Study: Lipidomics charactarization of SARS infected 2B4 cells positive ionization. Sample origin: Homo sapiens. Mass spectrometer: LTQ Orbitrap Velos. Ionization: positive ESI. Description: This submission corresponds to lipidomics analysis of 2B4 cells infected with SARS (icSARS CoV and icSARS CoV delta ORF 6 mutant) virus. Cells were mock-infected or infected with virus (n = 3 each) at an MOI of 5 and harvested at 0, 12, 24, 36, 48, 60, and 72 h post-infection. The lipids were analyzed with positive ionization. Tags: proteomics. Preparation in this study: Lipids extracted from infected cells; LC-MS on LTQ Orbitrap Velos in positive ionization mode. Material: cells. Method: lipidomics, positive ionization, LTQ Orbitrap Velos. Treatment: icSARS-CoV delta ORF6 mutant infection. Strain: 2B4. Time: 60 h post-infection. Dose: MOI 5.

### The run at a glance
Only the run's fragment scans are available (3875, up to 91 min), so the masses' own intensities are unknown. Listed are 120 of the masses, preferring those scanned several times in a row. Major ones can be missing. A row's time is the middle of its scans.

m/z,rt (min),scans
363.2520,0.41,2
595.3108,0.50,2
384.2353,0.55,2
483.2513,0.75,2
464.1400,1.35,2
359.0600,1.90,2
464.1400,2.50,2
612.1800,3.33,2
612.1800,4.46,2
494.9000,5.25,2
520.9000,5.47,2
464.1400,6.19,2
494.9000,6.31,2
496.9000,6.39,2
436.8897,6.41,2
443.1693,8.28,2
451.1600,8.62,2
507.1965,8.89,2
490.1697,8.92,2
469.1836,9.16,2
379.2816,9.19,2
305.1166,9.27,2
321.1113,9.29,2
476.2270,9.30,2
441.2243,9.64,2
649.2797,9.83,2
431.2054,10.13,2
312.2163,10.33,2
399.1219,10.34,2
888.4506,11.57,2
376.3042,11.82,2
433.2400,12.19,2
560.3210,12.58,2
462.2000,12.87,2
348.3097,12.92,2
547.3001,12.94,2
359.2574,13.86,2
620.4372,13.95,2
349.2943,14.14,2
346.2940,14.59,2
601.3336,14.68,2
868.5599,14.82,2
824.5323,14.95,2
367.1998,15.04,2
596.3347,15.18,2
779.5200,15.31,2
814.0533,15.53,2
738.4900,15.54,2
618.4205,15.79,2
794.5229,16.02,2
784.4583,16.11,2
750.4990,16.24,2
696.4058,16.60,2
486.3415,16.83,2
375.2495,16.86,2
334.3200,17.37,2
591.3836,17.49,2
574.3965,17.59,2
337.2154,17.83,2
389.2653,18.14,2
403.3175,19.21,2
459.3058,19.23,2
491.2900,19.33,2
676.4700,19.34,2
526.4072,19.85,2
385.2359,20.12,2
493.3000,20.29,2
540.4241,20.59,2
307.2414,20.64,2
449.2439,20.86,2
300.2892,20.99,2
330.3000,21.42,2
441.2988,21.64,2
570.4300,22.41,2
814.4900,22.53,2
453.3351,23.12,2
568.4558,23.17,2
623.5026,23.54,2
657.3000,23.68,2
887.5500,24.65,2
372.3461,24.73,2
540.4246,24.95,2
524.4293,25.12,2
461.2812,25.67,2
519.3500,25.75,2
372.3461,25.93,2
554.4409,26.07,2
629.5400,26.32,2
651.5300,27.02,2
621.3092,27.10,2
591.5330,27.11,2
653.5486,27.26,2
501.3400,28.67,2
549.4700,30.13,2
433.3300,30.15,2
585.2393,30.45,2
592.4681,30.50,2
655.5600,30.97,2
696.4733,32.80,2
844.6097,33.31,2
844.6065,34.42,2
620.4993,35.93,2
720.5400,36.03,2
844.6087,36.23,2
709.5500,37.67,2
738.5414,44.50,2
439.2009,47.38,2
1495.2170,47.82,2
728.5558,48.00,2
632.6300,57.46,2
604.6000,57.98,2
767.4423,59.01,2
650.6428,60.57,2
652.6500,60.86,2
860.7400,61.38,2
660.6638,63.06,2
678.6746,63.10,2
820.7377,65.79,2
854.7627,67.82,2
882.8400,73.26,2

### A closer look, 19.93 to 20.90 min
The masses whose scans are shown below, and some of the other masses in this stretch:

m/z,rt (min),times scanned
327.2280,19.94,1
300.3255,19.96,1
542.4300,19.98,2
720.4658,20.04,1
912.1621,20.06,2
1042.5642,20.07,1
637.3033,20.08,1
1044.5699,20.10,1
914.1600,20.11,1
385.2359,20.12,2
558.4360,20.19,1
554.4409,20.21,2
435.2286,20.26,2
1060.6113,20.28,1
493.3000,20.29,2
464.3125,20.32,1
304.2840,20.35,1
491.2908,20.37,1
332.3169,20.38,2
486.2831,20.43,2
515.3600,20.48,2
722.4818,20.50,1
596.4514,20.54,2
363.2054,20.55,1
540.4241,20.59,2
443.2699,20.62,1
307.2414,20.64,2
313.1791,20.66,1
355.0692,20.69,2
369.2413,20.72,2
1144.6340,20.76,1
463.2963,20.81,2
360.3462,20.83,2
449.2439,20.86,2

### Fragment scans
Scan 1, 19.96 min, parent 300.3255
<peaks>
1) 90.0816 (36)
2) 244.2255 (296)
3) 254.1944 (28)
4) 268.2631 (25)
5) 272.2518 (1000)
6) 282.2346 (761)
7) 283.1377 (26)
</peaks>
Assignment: Composition C19H42NO+; not identified further. This scan alone may not settle the call.

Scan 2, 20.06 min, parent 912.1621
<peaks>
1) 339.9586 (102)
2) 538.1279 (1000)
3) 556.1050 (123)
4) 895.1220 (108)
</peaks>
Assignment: [M+H]+ of C27H44N7O20P3S; best candidate, uncertain: 3-Hydroxy-3-methylglutaryl-CoA, CC(O)(CC(=O)O)CC(=O)SCCNC(=O)CCNC(=O)C(O)C(C)(C)COP(=O)(O)OP(=O)(O)OCC1OC(n2cnc3c(N)ncnc32)C(O)C1OP(=O)(O)O. (p = 0.68).
Chance of each structure for C27H44N7O20P3S [M+H]+:
3-Hydroxy-3-methylglutaryl-CoA, CC(O)(CC(=O)O)CC(=O)SCCNC(=O)CCNC(=O)C(O)C(C)(C)COP(=O)(O)OP(=O)(O)OCC1OC(n2cnc3c(N)ncnc32)C(O)C1OP(=O)(O)O (68%)
other (32%)

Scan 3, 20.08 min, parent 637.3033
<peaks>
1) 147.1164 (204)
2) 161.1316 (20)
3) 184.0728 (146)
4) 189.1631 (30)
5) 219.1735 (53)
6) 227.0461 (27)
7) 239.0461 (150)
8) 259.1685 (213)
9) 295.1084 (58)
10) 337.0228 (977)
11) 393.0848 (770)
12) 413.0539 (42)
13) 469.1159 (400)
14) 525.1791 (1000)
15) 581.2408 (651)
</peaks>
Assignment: C33H51O8P2+; most likely C33H50O8P2 as [M+H]+. No structure assigned. (p = 0.75).
Peak formulas, by exact mass:
581.2408 C29H43O8P2+ (C4H8 lost)
525.1791 C25H35O8P2+
469.1159 C21H27O8P2+
413.0539 C17H19O8P2+
393.0848 C15H23O8P2+
337.0228 C11H15O8P2+
259.1685 C17H23O2+
239.0461 C11H12O4P+
219.1735 C15H23O+
147.1164 C11H15+
Chance of each structure for C33H50O8P2 [M+H]+:
CC(C)(C)c1ccc(OP2(=O)OCC3(CO2)COP(=O)(Oc2ccc(C(C)(C)C)cc2C(C)(C)C)OC3)c(C(C)(C)C)c1 (57%)
other (43%)

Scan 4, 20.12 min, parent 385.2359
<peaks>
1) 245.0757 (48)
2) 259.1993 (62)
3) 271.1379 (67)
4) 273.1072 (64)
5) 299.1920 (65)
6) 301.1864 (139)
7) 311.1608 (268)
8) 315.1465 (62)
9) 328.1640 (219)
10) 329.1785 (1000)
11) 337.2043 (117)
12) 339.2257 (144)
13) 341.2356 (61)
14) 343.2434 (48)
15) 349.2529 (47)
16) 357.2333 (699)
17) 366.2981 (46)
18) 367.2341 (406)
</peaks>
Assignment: Composition C24H33O4+; not identified further. This scan alone may not settle the call. Much of the strong signal is not assigned to this ion.

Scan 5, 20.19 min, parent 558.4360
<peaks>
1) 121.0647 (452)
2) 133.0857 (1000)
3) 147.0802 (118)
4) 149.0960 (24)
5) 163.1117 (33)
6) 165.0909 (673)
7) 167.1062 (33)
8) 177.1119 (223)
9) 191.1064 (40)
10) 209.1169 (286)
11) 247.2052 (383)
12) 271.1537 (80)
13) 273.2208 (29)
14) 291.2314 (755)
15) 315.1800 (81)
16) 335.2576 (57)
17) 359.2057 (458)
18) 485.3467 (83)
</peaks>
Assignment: C31H60NO7+; most likely C31H56O7 as [M+NH4]+. No structure assigned. (p = 0.94).
Peak formulas, by exact mass:
485.3467 C27H49O7+ (C4H11N lost)
359.2057 C18H31O7+
315.1800 C16H27O6+
291.2314 C19H31O2+
271.1537 C14H23O5+
247.2052 C17H27O+
209.1169 C12H17O3+
165.0909 C10H13O2+
147.0802 C10H11O+
121.0647 C8H9O+

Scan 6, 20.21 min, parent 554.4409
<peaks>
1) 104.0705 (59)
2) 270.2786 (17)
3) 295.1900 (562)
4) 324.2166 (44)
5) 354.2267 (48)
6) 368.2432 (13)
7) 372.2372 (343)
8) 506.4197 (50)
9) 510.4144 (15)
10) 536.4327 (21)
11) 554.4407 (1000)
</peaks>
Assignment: Tentative composition C32H60NO6+. This scan alone may not settle the call. (p = 0.77).
Peak formulas, by exact mass:
554.4407 precursor
506.4197 C31H56NO4+ (CH4O2 lost)
372.2372 C19H34NO6+
354.2267 C19H32NO5+
324.2166 C18H30NO4+
295.1900 C17H27O4+
104.0705 C4H10NO2+

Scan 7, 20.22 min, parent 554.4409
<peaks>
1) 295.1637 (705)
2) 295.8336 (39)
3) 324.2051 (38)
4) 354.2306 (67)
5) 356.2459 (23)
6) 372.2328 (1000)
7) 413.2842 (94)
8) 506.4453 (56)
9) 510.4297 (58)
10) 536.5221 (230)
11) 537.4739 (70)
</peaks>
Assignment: Tentative composition C32H60NO6+. This scan alone may not settle the call. Much of the strong signal is not assigned to this ion.

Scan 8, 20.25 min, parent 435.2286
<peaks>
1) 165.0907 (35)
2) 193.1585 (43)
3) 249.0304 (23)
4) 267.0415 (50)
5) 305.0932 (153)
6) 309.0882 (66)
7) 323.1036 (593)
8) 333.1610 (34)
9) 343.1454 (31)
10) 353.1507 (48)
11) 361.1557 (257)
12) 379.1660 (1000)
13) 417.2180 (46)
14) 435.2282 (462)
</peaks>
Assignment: Mass differences fit C4H8 to 379.1660. Tentative formulas, best first: C24H36O5P+ 0.45. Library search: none.

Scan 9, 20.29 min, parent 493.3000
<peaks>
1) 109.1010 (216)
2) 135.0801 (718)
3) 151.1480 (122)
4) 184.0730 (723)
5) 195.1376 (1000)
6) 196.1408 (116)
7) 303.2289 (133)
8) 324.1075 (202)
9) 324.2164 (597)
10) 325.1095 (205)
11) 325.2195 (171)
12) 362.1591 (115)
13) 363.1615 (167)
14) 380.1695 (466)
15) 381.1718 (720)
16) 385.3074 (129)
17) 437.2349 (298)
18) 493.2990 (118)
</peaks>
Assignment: Low-mass fragments fit 151.1480 C11H19+, 109.1010 C8H13+. No confident formula. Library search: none.

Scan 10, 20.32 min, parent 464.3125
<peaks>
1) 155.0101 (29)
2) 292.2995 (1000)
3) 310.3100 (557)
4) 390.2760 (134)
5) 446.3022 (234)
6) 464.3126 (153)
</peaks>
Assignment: Lipid LPE O-18:2 (C23H46NO6P, [M+H]+); chains and positions are not fixed. (p = 0.95).
Peak formulas, by exact mass:
464.3126 precursor
446.3022 C23H45NO5P+ (H2O lost)
390.2760 C20H41NO4P+ (C3H6O2 lost)
310.3100 C20H40NO+
292.2995 C20H38N+

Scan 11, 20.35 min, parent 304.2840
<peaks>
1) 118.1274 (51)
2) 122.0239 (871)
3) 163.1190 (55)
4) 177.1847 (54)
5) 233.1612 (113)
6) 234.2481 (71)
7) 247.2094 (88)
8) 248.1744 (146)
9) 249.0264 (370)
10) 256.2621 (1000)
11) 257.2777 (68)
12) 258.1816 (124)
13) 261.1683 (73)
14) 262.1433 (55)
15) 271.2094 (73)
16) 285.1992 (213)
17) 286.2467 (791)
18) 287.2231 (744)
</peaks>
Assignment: Tentative composition C17H38NO3+.

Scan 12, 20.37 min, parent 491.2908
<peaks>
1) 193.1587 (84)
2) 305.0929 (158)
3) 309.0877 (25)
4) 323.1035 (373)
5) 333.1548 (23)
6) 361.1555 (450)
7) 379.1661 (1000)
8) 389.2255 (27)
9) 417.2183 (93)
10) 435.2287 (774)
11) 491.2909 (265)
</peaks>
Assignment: C28H44O5P+; most likely C28H43O5P as [M+H]+. No structure assigned. (p = 0.85).
Peak formulas, by exact mass:
491.2909 precursor
435.2287 C24H36O5P+ (C4H8 lost)
417.2183 C24H34O4P+ (C4H10O lost)
379.1661 C20H28O5P+
361.1555 C20H26O4P+
323.1035 C16H20O5P+
305.0929 C16H18O4P+
193.1587 C13H21O+

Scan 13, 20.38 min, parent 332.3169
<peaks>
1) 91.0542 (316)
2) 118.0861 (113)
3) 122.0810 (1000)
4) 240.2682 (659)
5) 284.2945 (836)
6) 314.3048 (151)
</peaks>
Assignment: Tentative formulas, best first: C19H42NO3+ 0.79. Top candidate: [M+H]+ of C19H41NO3. Under C19H42NO3+: fragments: 314.3048 C19H40NO2+, 284.2945 C18H38NO+, 240.2682 C16H34N+, 122.0810 C4H12NO3+, 118.0861 C5H12NO2+, 91.0542 C7H7+. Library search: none.

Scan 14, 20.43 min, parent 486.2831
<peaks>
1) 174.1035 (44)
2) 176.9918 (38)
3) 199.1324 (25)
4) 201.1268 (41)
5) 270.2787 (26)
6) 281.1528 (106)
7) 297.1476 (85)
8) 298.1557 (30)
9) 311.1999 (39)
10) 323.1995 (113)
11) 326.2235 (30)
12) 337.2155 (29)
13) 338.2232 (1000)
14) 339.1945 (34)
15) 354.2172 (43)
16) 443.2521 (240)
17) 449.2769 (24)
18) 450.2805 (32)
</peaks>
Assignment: Tentative composition C28H40NO6+. This scan alone may not settle the call. (p = 0.64).
Peak formulas, by exact mass:
338.2232 C23H30O2+•
323.1995 C22H27O2+
297.1476 C19H21O3+
281.1528 C19H21O2+
201.1268 C14H17O+

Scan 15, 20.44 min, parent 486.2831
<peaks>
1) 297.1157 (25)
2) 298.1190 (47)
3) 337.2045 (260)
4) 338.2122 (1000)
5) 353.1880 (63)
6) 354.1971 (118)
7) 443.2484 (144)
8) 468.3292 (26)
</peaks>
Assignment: Tentative composition C28H40NO6+. This scan alone may not settle the call. (p = 0.70).
Peak formulas, by exact mass:
354.1971 C26H26O+•
353.1880 C26H25O+
338.2122 C22H28NO2+
337.2045 C22H27NO2+•

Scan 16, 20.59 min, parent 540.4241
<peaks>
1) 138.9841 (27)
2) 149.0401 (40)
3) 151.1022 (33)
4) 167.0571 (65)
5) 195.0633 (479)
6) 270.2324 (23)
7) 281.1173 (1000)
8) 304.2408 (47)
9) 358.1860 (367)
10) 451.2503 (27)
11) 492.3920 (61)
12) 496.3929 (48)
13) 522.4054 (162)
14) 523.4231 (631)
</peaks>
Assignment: Tentative composition C31H58NO6+. This scan alone may not settle the call.

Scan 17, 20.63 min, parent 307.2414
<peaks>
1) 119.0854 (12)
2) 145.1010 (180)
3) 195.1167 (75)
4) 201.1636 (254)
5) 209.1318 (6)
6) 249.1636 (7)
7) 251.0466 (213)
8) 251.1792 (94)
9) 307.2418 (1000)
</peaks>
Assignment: Mass differences fit C4H8 to 251.1792. Low-mass fragments fit 145.1010 C11H13+. No confident formula. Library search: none.

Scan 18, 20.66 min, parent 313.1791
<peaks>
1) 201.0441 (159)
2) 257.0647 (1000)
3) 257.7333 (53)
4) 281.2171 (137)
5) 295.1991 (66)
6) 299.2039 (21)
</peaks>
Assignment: Tentative composition C20H25O3+. This scan alone may not settle the call. Much of the strong signal is not assigned to this ion.

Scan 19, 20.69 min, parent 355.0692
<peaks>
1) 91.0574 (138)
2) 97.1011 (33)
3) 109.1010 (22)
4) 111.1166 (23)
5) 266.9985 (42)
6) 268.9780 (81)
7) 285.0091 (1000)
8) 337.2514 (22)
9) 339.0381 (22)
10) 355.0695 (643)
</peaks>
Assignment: Reads as siloxane background ion. (p = 0.95)

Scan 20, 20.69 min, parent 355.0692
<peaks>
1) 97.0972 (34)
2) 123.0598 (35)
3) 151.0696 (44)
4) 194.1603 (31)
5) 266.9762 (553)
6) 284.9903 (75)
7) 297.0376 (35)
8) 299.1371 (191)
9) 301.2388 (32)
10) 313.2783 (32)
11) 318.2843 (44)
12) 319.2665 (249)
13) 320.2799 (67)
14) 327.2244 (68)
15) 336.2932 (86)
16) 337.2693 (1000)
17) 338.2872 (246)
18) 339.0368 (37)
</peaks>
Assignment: Reads as siloxane background ion. This scan alone may not settle the call. (p = 0.93)

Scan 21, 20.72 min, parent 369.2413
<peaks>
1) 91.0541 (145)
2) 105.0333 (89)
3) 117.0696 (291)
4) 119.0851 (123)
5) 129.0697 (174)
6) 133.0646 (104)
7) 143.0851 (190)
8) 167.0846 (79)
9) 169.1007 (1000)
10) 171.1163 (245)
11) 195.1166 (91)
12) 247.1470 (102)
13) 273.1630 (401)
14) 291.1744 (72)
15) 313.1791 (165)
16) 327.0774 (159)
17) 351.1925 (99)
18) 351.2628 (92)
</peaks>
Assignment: Mass differences fit C4H8 to 313.1791. Tentative formulas, best first: C24H33O3+ 0.78. Under C24H33O3+: peaks explained: 313.1791 C20H25O3+, 291.1744 C21H23O+, 273.1630 C21H21+, 195.1166 C15H15+, 171.1163 C13H15+, 169.1007 C13H13+, 167.0846 C13H11+, 143.0851 C11H11+, 133.0646 C9H9O+, 129.0697 C10H9+, 119.0851 C9H11+, 117.0696 C9H9+, 105.0333 C7H5O+, 91.0541 C7H7+. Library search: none.

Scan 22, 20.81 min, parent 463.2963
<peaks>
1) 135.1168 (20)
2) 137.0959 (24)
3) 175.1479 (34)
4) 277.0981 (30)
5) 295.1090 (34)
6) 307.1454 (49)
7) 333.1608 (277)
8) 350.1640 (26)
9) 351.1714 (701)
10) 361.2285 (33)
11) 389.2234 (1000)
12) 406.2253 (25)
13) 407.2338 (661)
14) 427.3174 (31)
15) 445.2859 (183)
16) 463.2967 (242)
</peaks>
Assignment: Mass differences fit H2O to 445.2859, C4H8 to 407.2338. Tentative formulas, best first: C27H44O4P+ 0.48; C29H39N2O3+ 0.23. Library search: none.

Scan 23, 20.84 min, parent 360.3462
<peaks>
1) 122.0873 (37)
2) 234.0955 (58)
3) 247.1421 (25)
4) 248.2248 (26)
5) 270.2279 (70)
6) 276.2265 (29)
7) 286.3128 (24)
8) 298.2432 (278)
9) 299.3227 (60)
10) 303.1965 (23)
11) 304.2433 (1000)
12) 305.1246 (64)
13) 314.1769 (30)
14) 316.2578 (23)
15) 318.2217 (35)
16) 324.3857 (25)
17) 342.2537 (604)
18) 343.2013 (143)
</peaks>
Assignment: Tentative composition C21H46NO3+. Much of the strong signal is not assigned to this ion.

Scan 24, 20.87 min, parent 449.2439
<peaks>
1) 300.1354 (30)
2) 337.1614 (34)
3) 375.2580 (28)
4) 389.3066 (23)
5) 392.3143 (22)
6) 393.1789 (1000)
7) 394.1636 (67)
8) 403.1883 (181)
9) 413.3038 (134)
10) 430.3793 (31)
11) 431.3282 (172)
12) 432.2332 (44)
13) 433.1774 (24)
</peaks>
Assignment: Tentative formulas, best first: C27H33N2O4+ 0.10. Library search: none.

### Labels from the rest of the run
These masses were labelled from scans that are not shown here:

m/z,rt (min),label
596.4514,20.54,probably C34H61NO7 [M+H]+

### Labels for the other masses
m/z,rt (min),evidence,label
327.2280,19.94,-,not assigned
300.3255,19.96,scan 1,probably C19H42NO+
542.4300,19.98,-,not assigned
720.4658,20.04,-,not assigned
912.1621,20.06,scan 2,"tentatively 3-Hydroxy-3-methylglutaryl-CoA, C27H44N7O20P3S [M+H]+"
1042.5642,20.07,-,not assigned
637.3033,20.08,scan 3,probably C33H50O8P2 [M+H]+
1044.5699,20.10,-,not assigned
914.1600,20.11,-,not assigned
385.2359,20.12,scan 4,probably C24H33O4+ (the spectrum may be mixed)
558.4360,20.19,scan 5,probably C31H56O7 [M+NH4]+
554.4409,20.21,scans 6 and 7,tentatively C32H60NO6+
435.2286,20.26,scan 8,not assigned
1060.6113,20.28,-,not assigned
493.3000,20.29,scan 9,not assigned
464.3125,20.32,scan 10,"LPE O-18:2, C23H46NO6P [M+H]+"
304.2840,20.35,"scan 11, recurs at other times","tentatively C17H38NO3+ (perhaps background, or a peak's tail)"
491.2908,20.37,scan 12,probably C28H43O5P [M+H]+
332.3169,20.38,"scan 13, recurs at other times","not assigned (perhaps background, or a peak's tail)"
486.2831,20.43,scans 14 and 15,tentatively C28H40NO6+
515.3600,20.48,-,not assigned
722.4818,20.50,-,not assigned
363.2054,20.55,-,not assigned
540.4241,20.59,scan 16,tentatively C31H58NO6+
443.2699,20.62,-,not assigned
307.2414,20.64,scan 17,not assigned
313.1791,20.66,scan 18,tentatively C20H25O3+ (the spectrum may be mixed)
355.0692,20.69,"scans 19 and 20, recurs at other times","probably a siloxane background ion (perhaps background, or a peak's tail)"
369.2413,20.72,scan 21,not assigned
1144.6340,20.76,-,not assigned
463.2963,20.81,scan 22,not assigned
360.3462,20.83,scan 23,tentatively C21H46NO3+ (the spectrum may be mixed)
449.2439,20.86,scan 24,not assigned